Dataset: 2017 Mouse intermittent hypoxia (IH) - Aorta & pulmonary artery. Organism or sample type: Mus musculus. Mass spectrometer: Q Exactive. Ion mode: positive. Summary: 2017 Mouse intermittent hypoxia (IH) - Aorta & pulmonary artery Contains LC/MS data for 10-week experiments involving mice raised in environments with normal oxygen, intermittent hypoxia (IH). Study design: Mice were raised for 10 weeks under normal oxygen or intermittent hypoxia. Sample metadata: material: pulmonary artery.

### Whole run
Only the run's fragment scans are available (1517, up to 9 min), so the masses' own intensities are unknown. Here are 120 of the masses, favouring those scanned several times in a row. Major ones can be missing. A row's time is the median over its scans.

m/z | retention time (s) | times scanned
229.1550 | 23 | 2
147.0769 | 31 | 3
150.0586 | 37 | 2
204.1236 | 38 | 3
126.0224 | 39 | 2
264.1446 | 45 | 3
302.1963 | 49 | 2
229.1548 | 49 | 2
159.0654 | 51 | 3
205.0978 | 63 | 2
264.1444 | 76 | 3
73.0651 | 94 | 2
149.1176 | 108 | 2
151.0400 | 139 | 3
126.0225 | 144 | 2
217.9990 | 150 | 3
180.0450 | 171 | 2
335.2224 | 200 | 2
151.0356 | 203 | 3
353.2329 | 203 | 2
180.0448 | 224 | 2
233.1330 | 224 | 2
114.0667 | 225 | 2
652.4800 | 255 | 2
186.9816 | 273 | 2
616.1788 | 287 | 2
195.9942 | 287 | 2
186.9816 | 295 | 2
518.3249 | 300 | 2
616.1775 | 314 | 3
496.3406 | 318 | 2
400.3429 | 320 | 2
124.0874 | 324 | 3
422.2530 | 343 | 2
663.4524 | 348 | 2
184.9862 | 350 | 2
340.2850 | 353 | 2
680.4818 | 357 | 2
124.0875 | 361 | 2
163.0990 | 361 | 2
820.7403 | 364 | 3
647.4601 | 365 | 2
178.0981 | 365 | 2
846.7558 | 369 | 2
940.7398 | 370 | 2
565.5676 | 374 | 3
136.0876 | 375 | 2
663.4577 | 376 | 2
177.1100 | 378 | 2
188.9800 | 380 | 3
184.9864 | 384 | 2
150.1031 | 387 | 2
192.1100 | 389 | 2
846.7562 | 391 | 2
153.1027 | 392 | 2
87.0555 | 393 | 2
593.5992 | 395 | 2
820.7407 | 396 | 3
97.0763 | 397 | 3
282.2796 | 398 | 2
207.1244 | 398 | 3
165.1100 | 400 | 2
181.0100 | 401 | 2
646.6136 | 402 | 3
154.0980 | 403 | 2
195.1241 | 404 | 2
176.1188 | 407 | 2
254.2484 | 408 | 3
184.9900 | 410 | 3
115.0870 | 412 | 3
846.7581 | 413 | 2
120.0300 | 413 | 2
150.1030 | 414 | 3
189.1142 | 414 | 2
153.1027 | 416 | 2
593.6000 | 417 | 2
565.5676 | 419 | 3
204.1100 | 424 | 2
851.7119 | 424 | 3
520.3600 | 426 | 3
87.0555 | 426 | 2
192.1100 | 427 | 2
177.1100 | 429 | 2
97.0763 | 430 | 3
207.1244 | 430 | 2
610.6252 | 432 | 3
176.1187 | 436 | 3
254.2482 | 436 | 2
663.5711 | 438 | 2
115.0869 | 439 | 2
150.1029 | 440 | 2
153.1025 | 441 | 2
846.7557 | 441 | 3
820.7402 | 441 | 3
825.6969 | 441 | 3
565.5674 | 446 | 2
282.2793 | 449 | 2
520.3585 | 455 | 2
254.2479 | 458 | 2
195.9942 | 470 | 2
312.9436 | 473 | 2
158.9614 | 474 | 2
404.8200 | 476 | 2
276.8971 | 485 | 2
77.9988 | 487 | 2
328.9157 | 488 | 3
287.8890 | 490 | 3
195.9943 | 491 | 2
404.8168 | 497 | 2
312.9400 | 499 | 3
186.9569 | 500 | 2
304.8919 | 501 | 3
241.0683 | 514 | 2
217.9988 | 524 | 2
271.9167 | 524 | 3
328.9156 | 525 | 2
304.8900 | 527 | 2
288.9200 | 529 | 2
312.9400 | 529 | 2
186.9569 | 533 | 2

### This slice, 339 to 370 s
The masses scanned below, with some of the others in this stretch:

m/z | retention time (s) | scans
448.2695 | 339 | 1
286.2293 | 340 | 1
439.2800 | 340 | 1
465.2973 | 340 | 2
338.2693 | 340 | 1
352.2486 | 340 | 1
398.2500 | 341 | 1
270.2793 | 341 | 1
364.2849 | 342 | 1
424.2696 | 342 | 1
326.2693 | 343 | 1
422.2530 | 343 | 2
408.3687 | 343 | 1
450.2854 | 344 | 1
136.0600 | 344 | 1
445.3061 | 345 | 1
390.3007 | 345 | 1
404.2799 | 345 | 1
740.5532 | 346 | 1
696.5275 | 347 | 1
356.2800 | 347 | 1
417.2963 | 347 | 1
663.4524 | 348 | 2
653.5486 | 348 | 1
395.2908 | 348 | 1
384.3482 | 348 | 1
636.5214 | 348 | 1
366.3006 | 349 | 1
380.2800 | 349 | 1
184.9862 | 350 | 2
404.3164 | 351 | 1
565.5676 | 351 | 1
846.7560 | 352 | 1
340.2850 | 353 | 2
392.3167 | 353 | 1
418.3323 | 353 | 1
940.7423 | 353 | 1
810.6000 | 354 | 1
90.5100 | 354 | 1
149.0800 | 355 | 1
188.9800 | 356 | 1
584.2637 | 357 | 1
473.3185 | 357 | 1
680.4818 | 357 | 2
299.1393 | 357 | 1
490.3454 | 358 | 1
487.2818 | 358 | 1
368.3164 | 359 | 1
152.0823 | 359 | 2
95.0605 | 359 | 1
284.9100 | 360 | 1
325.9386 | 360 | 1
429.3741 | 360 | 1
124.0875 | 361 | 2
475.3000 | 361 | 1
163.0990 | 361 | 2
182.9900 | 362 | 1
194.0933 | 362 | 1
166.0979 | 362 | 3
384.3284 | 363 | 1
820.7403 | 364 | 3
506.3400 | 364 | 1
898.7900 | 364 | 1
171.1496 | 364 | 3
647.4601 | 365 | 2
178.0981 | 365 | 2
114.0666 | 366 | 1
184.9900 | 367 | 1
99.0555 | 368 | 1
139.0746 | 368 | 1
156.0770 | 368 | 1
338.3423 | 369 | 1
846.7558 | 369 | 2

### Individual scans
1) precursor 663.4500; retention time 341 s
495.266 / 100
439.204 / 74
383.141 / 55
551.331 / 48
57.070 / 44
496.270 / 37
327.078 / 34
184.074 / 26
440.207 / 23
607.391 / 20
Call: By mass alone: 57.070 C4H9+. No confident formula. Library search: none.

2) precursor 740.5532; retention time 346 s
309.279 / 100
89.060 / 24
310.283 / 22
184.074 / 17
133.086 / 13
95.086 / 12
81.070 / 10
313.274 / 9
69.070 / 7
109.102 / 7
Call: Likely formula C38H74O12 ([M+NH4]+, ion C38H78NO12+).
Chance of each structure for C38H74O12 [M+NH4]+:
- 0.19 CCCCCCCCC=CCCCCCCCC(=O)OCCOCCOCCOCCOCCOCCOCCOCCOCCOCCO (in silico)
- 0.81 not listed
Assigned peaks:
- 69.070 C5H9+
- 81.070 C6H9+
- 89.060 C4H9O2+
- 95.086 C7H11+
- 109.102 C8H13+
- 133.086 C6H13O3+
- 309.279 C20H37O2+
- 313.274 C19H37O3+

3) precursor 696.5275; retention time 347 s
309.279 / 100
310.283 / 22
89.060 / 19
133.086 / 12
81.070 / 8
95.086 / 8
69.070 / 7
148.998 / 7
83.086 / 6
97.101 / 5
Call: Tentatively CCCCCCCCC=CCCCCCCCC(=O)OCCOCCOCCOCCOCCOCCOCCOCCOCCO or a related isomer (C36H70O11, [M+NH4]+). Likely class: Fatty Acyls.
Assigned peaks:
- 69.070 C5H9+
- 81.070 C6H9+
- 83.086 C6H11+
- 89.060 C4H9O2+
- 95.086 C7H11+
- 97.101 C7H13+
- 133.086 C6H13O3+
- 309.279 C20H37O2+

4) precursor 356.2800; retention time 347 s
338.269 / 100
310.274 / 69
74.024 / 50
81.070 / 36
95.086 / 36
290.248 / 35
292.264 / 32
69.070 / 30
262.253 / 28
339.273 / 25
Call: Likely formula C20H37NO4 ([M+H]+, ion C20H38NO4+).
Assigned peaks:
- 69.070 C5H9+
- 74.024 C2H4NO2+
- 81.070 C6H9+
- 95.086 C7H11+
- 262.253 C18H32N+ loss of C2H6O4
- 290.248 C19H32NO+
- 292.264 C19H34NO+ loss of CH2O2 + H2O
- 310.274 C19H36NO2+ loss of CH2O2
- 338.269 C20H36NO3+ loss of H2O

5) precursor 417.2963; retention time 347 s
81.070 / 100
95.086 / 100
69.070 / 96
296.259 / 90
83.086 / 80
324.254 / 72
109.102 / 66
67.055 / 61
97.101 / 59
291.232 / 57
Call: Formula candidates: C21H41N2O6+, score 0.73. If right, neutral C21H40N2O6, [M+H]+. Assuming C21H41N2O6+: assigned product ions: 324.254 C19H34NO3+, 296.259 C18H34NO2+, 291.232 C19H31O2+, 109.102 C8H13+, 97.101 C7H13+, 95.086 C7H11+, 83.086 C6H11+, 81.070 C6H9+, 69.070 C5H9+, 67.055 C5H7+. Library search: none. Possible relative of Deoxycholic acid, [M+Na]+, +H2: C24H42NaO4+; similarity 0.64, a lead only.

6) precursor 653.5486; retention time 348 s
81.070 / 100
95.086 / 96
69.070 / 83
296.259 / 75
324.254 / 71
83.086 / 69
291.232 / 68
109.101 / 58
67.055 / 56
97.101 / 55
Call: Ion formula probably C38H73N2O6+. This spectrum alone may not be enough to confirm it.
Assigned peaks:
- 67.055 C5H7+
- 69.070 C5H9+
- 81.070 C6H9+
- 83.086 C6H11+
- 95.086 C7H11+
- 97.101 C7H13+
- 109.101 C8H13+
- 291.232 C19H31O2+
- 296.259 C18H34NO2+
- 324.254 C19H34NO3+

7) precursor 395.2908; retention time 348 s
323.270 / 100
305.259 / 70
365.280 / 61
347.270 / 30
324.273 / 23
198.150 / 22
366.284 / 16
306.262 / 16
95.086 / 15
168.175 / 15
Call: Level 4: C22H38N2O4 | [M+H]+.
Assigned peaks:
- 95.086 C7H11+
- 168.175 C11H22N+
- 198.150 C11H20NO2+
- 305.259 C19H33N2O+ loss of C3H6O3
- 323.270 C19H35N2O2+ loss of C3H4O2
- 347.270 C21H35N2O2+ loss of CH4O2
- 365.280 C21H37N2O3+ loss of CH2O

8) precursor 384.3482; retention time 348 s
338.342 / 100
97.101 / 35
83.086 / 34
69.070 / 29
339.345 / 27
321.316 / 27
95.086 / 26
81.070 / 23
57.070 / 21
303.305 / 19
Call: Likely formula C23H45NO3 ([M+H]+, ion C23H46NO3+).
Assigned peaks:
- 57.070 C4H9+
- 69.070 C5H9+
- 81.070 C6H9+
- 83.086 C6H11+
- 95.086 C7H11+
- 97.101 C7H13+
- 303.305 C22H39+
- 321.316 C22H41O+ loss of CH5NO2
- 338.342 C22H44NO+ loss of CH2O2

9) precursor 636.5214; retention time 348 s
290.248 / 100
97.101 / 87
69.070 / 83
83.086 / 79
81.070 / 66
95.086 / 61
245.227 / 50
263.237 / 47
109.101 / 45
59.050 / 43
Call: Formula candidates: C38H70NO6+, score 0.89. If right, neutral C38H66O6, [M+NH4]+. Assuming C38H70NO6+: fragment formulas: 290.248 C19H32NO+, 263.237 C18H31O+, 245.227 C18H29+, 109.101 C8H13+, 97.101 C7H13+, 95.086 C7H11+, 83.086 C6H11+, 81.070 C6H9+, 69.070 C5H9+, 59.050 C3H7O+. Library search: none.

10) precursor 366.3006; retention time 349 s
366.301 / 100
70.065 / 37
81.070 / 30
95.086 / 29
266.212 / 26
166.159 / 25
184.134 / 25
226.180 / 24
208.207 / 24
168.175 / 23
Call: The ion is C22H40NO3+.
Assigned peaks:
- 70.065 C4H8N+
- 81.070 C6H9+
- 95.086 C7H11+
- 166.159 C11H20N+
- 168.175 C11H22N+
- 184.134 C10H18NO2+
- 208.207 C14H26N+
- 226.180 C13H24NO2+
- 266.212 C16H28NO2+
- 366.301 C22H40NO3+ (precursor)

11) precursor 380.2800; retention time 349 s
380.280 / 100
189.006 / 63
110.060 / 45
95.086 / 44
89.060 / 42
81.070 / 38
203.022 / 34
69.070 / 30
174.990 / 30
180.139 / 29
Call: Ion formula probably C22H38NO4+.
Assigned peaks:
- 69.070 C5H9+
- 81.070 C6H9+
- 95.086 C7H11+
- 110.060 C6H8NO+
- 180.139 C11H18NO+
- 380.280 C22H38NO4+ (precursor)

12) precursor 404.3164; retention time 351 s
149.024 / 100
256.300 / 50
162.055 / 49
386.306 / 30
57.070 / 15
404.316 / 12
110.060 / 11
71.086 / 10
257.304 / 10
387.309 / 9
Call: The ion is C25H42NO3+.
Assigned peaks:
- 57.070 C4H9+
- 71.086 C5H11+
- 110.060 C6H8NO+
- 149.024 C8H5O3+
- 162.055 C9H8NO2+
- 256.300 C17H38N+
- 386.306 C25H40NO2+ loss of H2O
- 404.316 C25H42NO3+ (precursor)

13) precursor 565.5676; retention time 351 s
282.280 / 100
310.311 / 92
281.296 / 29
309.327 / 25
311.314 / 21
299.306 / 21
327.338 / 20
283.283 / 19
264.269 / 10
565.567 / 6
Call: [M+H]+ of C36H72N2O2; probably N-[2-(hexadecanoylamino)ethyl]octadecanamide, CCCCCCCCCCCCCCCCCC(=O)NCCNC(=O)CCCCCCCCCCCCCCC or a near isomer.
Assigned peaks:
- 264.269 C18H34N+
- 281.296 C18H37N2+
- 282.280 C18H36NO+
- 299.306 C18H39N2O+
- 309.327 C20H41N2+
- 310.311 C20H40NO+
- 327.338 C20H43N2O+
- 565.567 C36H73N2O2+ (precursor)

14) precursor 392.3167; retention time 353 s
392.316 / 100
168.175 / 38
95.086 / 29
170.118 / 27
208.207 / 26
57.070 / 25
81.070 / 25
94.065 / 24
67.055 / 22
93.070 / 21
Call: The ion is C24H42NO3+.
Assigned peaks:
- 57.070 C4H9+
- 67.055 C5H7+
- 81.070 C6H9+
- 93.070 C7H9+
- 94.065 C6H8N+
- 95.086 C7H11+
- 168.175 C11H22N+
- 170.118 C9H16NO2+
- 208.207 C14H26N+
- 392.316 C24H42NO3+ (precursor)

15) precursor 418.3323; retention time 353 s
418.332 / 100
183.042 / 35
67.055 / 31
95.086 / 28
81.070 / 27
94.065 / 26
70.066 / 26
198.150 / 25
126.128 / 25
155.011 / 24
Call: By mass alone: 126.128 C8H16N+, 95.086 C7H11+, 94.065 C6H8N+, 81.070 C6H9+, 70.066 C4H8N+, 67.055 C5H7+. Possible markers: 70.066 (proline immonium). No confident formula. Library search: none.

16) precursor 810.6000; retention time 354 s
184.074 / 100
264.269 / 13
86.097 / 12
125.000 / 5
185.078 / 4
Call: phosphatidylcholine; PC 38:4; C46H84NO8P; [M+H]+.
Assigned peaks:
- 86.097 C5H12N+
- 125.000 C2H6O4P+
- 184.074 C5H15NO4P+
- 264.269 C18H34N+

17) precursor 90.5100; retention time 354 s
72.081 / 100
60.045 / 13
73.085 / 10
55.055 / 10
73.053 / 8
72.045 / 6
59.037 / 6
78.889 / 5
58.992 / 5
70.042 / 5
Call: No confident formula. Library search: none.

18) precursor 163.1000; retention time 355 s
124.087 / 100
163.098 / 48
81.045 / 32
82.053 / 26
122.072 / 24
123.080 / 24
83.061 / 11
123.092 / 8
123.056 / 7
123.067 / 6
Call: Likely formula C8H10N4 ([M+H]+, ion C8H11N4+).
Assigned peaks:
- 81.045 C4H5N2+ loss of C4H6N2
- 83.061 C4H7N2+ loss of C4H4N2
- 122.072 C6H8N3+ loss of C2H3N
- 123.067 C5H7N4+ loss of C3H4
- 123.080 C6H9N3+•
- 123.092 C7H11N2+ loss of CN2
- 124.087 C6H10N3+ loss of C2HN
- 163.098 C8H11N4+ (precursor)

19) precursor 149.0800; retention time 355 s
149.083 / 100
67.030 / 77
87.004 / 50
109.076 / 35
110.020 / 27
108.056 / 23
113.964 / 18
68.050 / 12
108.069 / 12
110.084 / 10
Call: By mass alone: 68.050 C4H6N+, 67.030 C3H3N2+. No confident formula. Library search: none.

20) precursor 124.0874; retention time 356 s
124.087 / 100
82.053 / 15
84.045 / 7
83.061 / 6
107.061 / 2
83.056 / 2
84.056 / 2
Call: The ion is C6H10N3+.
Assigned peaks:
- 83.061 C4H7N2+ loss of C2H3N
- 84.056 C3H6N3+ loss of C3H4
- 107.061 C6H7N2+ loss of NH3
- 124.087 C6H10N3+ (precursor)

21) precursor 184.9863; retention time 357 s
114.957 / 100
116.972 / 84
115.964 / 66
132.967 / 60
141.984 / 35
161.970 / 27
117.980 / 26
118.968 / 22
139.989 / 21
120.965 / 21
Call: Likely inorganic or metal-containing ion.

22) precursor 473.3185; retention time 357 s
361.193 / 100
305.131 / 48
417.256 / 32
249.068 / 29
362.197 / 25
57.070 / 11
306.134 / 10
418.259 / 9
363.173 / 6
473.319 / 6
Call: Likely formula C29H45O3P ([M+H]+, ion C29H46O3P+).
Chance of each structure for C29H45O3P [M+H]+:
- 0.25 CC(C)(C)c1ccc(OP(C)(=O)Oc2ccc(C(C)(C)C)cc2C(C)(C)C)c(C(C)(C)C)c1
- 0.14 bis(2,4-ditert-butylphenyl) methyl phosphite, COP(Oc1ccc(C(C)(C)C)cc1C(C)(C)C)Oc1ccc(C(C)(C)C)cc1C(C)(C)C
- 0.11 Cc1cc(C(C)(C)C)c(OP(O)Oc2ccc(C(C)(C)C)cc2C(C)(C)C)c(C(C)(C)C)c1
- 0.50 not listed
Assigned peaks:
- 57.070 C4H9+
- 249.068 C13H14O3P+
- 305.131 C17H22O3P+
- 361.193 C21H30O3P+
- 417.256 C25H38O3P+ loss of C4H8
- 473.319 C29H46O3P+ (precursor)

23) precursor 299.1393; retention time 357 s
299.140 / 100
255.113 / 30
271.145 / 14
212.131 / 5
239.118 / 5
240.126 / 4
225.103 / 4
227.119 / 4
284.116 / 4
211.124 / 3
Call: The ion is C17H19N2O3+.
Assigned peaks:
- 211.124 C14H15N2+ loss of C3H4O3
- 212.131 C14H16N2+•
- 225.103 C14H13N2O+ loss of C3H6O2
- 227.119 C14H15N2O+ loss of C3H4O2
- 239.118 C15H15N2O+ loss of C2H4O2
- 240.126 C15H16N2O+•
- 255.113 C15H15N2O2+ loss of C2H4O
- 271.145 C16H19N2O2+ loss of CO
- 284.116 C16H16N2O3+•
- 299.140 C17H19N2O3+ (precursor)

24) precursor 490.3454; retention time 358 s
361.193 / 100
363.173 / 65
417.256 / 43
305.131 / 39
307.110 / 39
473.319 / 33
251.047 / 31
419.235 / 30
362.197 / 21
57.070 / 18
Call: Appears at about the same time as scan 22, and the two masses fit one molecule, C29H45O3P, as [M+H]+ there and [M+NH4]+ here. The ion is then C29H49NO3P+.
Chance of each structure for C29H45O3P [M+NH4]+:
- 0.29 bis(2,4-ditert-butylphenyl) methyl phosphite, COP(Oc1ccc(C(C)(C)C)cc1C(C)(C)C)Oc1ccc(C(C)(C)C)cc1C(C)(C)C
- 0.08 CC(C)(C)c1ccc(OP(C)(=O)Oc2ccc(C(C)(C)C)cc2C(C)(C)C)c(C(C)(C)C)c1
- 0.63 not listed
Assigned peaks:
- 57.070 C4H9+
- 305.131 C17H22O3P+
- 361.193 C21H30O3P+
- 417.256 C25H38O3P+ loss of C4H11N
- 473.319 C29H46O3P+ loss of NH3

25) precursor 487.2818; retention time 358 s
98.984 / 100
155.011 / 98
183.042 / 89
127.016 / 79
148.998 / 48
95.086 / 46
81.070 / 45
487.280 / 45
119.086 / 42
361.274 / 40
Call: Likely formula C25H43O7P ([M+H]+, ion C25H44O7P+).
Chance of each structure for C25H43O7P [M+H]+:
- 0.17 CCCCCC=CCC=CCC=CCC=CCCCC(=O)OCC(O)COP(=O)(O)OCC (in silico)
- 0.04 CCCCCC=CCC=CCC=CCC=CCCCC(=O)OC(CO)COP(=O)(O)OCC (in silico)
- 0.79 not listed
Assigned peaks:
- 81.070 C6H9+
- 95.086 C7H11+
- 98.984 H4O4P+
- 119.086 C9H11+
- 127.016 C2H8O4P+
- 155.011 C3H8O5P+
- 183.042 C5H12O5P+
- 361.274 C23H37O3+
- 487.280 C25H44O7P+ (precursor)

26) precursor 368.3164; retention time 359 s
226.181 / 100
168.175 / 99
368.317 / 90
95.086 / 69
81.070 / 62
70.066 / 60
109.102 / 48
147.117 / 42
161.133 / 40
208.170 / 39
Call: Ion formula probably C22H42NO3+.
Assigned peaks:
- 70.066 C4H8N+
- 81.070 C6H9+
- 95.086 C7H11+
- 109.102 C8H13+
- 147.117 C11H15+
- 161.133 C12H17+
- 168.175 C11H22N+
- 208.170 C13H22NO+
- 226.181 C13H24NO2+
- 368.317 C22H42NO3+ (precursor)

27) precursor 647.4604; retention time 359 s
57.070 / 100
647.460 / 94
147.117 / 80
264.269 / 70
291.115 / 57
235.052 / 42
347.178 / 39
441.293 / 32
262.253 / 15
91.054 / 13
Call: Likely formula C42H63O3P ([M+H]+, ion C42H64O3P+).
Assigned peaks:
- 57.070 C4H9+
- 91.054 C7H7+
- 147.117 C11H15+
- 235.052 C12H12O3P+
- 291.115 C16H20O3P+
- 347.178 C20H28O3P+
- 647.460 C42H64O3P+ (precursor)

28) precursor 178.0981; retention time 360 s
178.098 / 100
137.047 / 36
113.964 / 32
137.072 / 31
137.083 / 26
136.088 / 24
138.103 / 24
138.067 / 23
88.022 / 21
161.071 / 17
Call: The ion is C9H12N3O+. A better scan would help confirm this.
Assigned peaks:
- 136.088 C7H10N3+ loss of C2H2O
- 137.072 C7H9N2O+ loss of C2H3N
- 137.083 C8H11NO+•
- 138.067 C6H8N3O+ loss of C3H4
- 161.071 C9H9N2O+ loss of NH3
- 178.098 C9H12N3O+ (precursor)

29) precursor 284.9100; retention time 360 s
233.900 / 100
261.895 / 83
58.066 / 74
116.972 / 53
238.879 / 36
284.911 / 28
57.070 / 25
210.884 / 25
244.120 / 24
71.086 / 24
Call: By mass alone: 71.086 C5H11+, 58.066 C3H8N+, 57.070 C4H9+. No confident formula. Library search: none.

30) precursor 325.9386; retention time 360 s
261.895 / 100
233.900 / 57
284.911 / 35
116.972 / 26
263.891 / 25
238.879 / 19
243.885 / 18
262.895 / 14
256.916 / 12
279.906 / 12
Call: Likely inorganic or metal-containing ion.

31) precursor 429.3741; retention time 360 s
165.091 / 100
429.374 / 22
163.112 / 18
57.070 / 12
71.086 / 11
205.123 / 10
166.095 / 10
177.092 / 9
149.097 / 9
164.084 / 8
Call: The ion is C29H49O2+. Likely class: Prenol lipids.
Chance of each structure for C29H48O2 [M+H]+:
- 0.26 Cc1c(C)c2c(c(C)c1O)CCC(C)(C=CCC(C)CCCC(C)CCCC(C)C)O2
- 0.74 not listed
Assigned peaks:
- 57.070 C4H9+
- 71.086 C5H11+
- 149.097 C10H13O+
- 163.112 C11H15O+
- 165.091 C10H13O2+
- 177.092 C11H13O2+
- 205.123 C13H17O2+
- 429.374 C29H49O2+ (precursor)

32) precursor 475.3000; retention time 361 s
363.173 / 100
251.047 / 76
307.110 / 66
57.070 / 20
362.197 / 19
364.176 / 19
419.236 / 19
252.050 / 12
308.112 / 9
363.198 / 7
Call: Likely formula C28H43O4P ([M+H]+, ion C28H44O4P+).
Assigned peaks:
- 57.070 C4H9+
- 251.047 C12H12O4P+
- 307.110 C16H20O4P+
- 363.173 C20H28O4P+
- 419.236 C24H36O4P+ loss of C4H8

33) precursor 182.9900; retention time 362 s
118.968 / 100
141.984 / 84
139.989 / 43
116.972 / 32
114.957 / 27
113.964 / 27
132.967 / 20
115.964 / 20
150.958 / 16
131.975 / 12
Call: Likely inorganic or metal-containing ion.

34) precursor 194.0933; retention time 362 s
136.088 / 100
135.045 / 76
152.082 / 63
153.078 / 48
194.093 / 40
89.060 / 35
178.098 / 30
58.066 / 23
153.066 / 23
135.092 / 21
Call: Likely formula C9H11N3O2 ([M+H]+, ion C9H12N3O2+).
Assigned peaks:
- 58.066 C3H8N+
- 135.045 C8H7O2+ loss of CH5N3
- 135.092 C8H11N2+ loss of CHNO2
- 136.088 C7H10N3+ loss of C2H2O2
- 152.082 C7H10N3O+ loss of C2H2O
- 153.066 C7H9N2O2+ loss of C2H3N
- 194.093 C9H12N3O2+ (precursor)

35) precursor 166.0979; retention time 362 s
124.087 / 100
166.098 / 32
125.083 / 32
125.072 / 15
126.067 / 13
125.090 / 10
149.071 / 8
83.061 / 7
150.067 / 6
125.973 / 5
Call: Likely formula C8H11N3O ([M+H]+, ion C8H12N3O+).
Chance of each structure for C8H11N3O [M+H]+:
- 0.09 N-(2,5-dimethylpyrimidin-4-yl)acetamide, CC(=O)Nc1nc(C)ncc1C (in silico)
- 0.04 CC(=O)Nc1cnc(C)nc1C (in silico)
- 0.04 CC(=O)Nc1nc(C)cnc1C (in silico)
- 0.83 not listed
Assigned peaks:
- 83.061 C4H7N2+ loss of C4H5NO
- 124.087 C6H10N3+ loss of C2H2O
- 125.072 C6H9N2O+ loss of C2H3N
- 126.067 C5H8N3O+ loss of C3H4
- 149.071 C8H9N2O+ loss of NH3
- 150.067 C7H8N3O+ loss of CH4
- 166.098 C8H12N3O+ (precursor)

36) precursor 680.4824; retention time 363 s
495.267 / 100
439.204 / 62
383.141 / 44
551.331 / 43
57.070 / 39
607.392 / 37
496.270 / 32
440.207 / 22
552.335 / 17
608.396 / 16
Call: [M+NH4]+ of C42H63O4P; best candidate, uncertain: Tris(2,4-di-tert-butylphenyl)phosphate, CC(C)(C)c1ccc(OP(=O)(Oc2ccc(C(C)(C)C)cc2C(C)(C)C)Oc2ccc(C(C)(C)C)cc2C(C)(C)C)c(C(C)(C)C)c1.
Chance of each structure for C42H63O4P [M+NH4]+:
- 0.59 Tris(2,4-di-tert-butylphenyl)phosphate, CC(C)(C)c1ccc(OP(=O)(Oc2ccc(C(C)(C)C)cc2C(C)(C)C)Oc2ccc(C(C)(C)C)cc2C(C)(C)C)c(C(C)(C)C)c1
- 0.41 not listed
Assigned peaks:
- 57.070 C4H9+
- 383.141 C22H24O4P+
- 439.204 C26H32O4P+
- 495.267 C30H40O4P+
- 551.331 C34H48O4P+
- 607.392 C38H56O4P+ loss of C4H11N

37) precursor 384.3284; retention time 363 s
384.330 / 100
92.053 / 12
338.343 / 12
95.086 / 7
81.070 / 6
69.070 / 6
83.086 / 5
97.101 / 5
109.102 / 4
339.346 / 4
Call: By mass alone: 109.102 C8H13+, 97.101 C7H13+, 95.086 C7H11+, 83.086 C6H11+, 81.070 C6H9+, 69.070 C5H9+. No confident formula. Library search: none.

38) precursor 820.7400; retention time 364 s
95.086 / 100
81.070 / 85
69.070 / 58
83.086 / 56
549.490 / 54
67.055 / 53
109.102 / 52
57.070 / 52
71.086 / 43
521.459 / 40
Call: [M+NH4]+ of TG 48:2, C51H94O6 (rule-based lipid annotation).
Assigned peaks:
- 57.070 C4H9+
- 67.055 C5H7+
- 69.070 C5H9+
- 71.086 C5H11+
- 81.070 C6H9+
- 83.086 C6H11+
- 95.086 C7H11+
- 109.102 C8H13+
- 521.459 C33H61O4+
- 549.490 C35H65O4+

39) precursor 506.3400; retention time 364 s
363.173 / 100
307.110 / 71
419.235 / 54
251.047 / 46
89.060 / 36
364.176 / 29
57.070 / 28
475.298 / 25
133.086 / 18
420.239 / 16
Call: Neutral losses: CH5N to 475.298. By mass alone: 133.086 C6H13O3+, 89.060 C4H9O2+, 57.070 C4H9+. Possible markers: 133.086 (polyethylene glycol unit), 89.060 (polyethylene glycol unit). No confident formula. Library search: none.

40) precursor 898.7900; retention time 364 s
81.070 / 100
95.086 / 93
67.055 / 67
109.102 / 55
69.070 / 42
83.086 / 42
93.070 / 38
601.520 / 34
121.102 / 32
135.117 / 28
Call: Level 3: TG 54:5 | C57H100O6 | [M+NH4]+.
Assigned peaks:
- 67.055 C5H7+
- 69.070 C5H9+
- 81.070 C6H9+
- 83.086 C6H11+
- 93.070 C7H9+
- 95.086 C7H11+
- 109.102 C8H13+
- 121.102 C9H13+
- 135.117 C10H15+
- 601.520 C39H69O4+

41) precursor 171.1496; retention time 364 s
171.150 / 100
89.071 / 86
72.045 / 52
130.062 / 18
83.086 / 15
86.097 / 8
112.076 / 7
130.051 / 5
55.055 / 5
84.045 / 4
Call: Likely formula C9H18N2O ([M+H]+, ion C9H19N2O+).
Chance of each structure for C9H18N2O [M+H]+:
- 0.45 3-Cyclohexyl-1,1-dimethylurea, CN(C)C(=O)NC1CCCCC1
- 0.55 not listed
Assigned peaks:
- 55.055 C4H7+
- 72.045 C3H6NO+ loss of C6H13N
- 83.086 C6H11+ loss of C3H8N2O
- 84.045 C4H6NO+ loss of C5H13N
- 86.097 C5H12N+ loss of C4H7NO
- 89.071 C3H9N2O+ loss of C6H10
- 112.076 C6H10NO+ loss of C3H9N
- 171.150 C9H19N2O+ (precursor)

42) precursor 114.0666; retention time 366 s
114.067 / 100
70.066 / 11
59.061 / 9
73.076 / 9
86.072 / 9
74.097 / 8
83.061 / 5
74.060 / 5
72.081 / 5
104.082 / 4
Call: Ion formula probably C4H8N3O+.

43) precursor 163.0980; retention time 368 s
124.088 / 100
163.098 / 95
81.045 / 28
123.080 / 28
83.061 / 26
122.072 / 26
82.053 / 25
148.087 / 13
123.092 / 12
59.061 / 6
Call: The ion is C8H11N4+.
Assigned peaks:
- 59.061 C2H7N2+
- 81.045 C4H5N2+ loss of C4H6N2
- 83.061 C4H7N2+ loss of C4H4N2
- 122.072 C6H8N3+ loss of C2H3N
- 123.080 C6H9N3+•
- 123.092 C7H11N2+ loss of CN2
- 124.088 C6H10N3+ loss of C2HN
- 163.098 C8H11N4+ (precursor)

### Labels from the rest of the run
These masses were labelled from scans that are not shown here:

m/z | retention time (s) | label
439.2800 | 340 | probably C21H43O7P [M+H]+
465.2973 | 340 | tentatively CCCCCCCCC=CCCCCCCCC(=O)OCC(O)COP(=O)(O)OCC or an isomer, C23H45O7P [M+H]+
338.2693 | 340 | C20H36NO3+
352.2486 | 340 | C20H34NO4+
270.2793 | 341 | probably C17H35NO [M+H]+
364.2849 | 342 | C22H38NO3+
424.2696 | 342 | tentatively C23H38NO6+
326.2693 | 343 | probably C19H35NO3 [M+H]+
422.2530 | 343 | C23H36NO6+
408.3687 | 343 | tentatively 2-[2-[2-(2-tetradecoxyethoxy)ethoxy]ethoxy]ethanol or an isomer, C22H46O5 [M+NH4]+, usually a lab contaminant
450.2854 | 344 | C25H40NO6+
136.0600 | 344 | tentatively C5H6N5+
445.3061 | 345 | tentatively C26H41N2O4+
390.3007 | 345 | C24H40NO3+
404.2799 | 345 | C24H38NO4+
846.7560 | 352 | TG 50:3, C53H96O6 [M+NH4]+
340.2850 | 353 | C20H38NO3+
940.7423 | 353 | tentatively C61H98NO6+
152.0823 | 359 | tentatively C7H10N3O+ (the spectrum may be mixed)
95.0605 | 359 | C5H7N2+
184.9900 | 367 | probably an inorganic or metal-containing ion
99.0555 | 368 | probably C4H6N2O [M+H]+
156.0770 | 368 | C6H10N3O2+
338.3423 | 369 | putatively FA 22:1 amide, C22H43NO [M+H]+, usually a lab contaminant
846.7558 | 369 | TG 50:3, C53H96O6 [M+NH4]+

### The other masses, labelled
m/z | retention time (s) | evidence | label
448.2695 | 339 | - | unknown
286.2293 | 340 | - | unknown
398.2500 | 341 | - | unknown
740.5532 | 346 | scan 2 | probably C38H74O12 [M+NH4]+
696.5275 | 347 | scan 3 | tentatively CCCCCCCCC=CCCCCCCCC(=O)OCCOCCOCCOCCOCCOCCOCCOCCOCCO or an isomer, C36H70O11 [M+NH4]+, usually a lab contaminant
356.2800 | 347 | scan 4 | probably C20H37NO4 [M+H]+
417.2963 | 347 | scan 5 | unknown
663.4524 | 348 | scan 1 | unknown
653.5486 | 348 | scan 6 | tentatively C38H73N2O6+
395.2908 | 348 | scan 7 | probably C22H38N2O4 [M+H]+
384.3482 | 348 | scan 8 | probably C23H45NO3 [M+H]+
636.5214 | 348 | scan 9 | unknown
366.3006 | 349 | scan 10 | C22H40NO3+
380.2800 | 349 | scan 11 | tentatively C22H38NO4+
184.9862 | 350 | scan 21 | probably an inorganic or metal-containing ion
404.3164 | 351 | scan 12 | C25H42NO3+
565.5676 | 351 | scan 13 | likely N-[2-(hexadecanoylamino)ethyl]octadecanamide or an isomer, C36H72N2O2 [M+H]+, usually a lab contaminant
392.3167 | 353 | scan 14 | C24H42NO3+
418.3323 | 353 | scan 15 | unknown
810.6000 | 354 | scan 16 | PC 38:4, C46H84NO8P [M+H]+
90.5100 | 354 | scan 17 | unknown
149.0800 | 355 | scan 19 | unknown
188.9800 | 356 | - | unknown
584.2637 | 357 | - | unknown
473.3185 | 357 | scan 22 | probably C29H45O3P [M+H]+
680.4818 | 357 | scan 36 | tentatively Tris(2,4-di-tert-butylphenyl)phosphate, C42H63O4P [M+NH4]+, usually a lab contaminant
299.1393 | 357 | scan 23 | C17H19N2O3+
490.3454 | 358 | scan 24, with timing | probably [M+NH4]+ of the molecule that gives 473.3185 (C29H45O3P)
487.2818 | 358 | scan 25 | probably C25H43O7P [M+H]+
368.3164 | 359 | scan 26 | tentatively C22H42NO3+
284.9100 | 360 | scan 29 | unknown
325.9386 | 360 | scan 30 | probably an inorganic or metal-containing ion
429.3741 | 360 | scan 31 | C29H49O2+
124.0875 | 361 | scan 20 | C6H10N3+
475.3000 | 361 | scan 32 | probably C28H43O4P [M+H]+
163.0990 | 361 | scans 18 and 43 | probably C8H10N4 [M+H]+
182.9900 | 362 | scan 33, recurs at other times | probably an inorganic or metal-containing ion (perhaps background, or a peak's tail)
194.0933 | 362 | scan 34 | probably C9H11N3O2 [M+H]+
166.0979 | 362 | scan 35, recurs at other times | probably C8H11N3O [M+H]+ (perhaps background, or a peak's tail)
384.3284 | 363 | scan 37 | unknown
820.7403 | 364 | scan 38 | TG 48:2, C51H94O6 [M+NH4]+
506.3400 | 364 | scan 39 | unknown
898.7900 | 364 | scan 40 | TG 54:5, C57H100O6 [M+NH4]+
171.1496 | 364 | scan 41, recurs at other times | probably C9H18N2O [M+H]+ (perhaps background, or a peak's tail)
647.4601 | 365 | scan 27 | probably C42H63O3P [M+H]+
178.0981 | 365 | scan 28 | probably C9H12N3O+
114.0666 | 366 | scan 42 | tentatively C4H8N3O+
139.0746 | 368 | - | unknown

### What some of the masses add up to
- At 357 s, 2 masses probably come from one molecule, C29H45O3P: 473.3185 [M+H]+ and 490.3454 [M+NH4]+.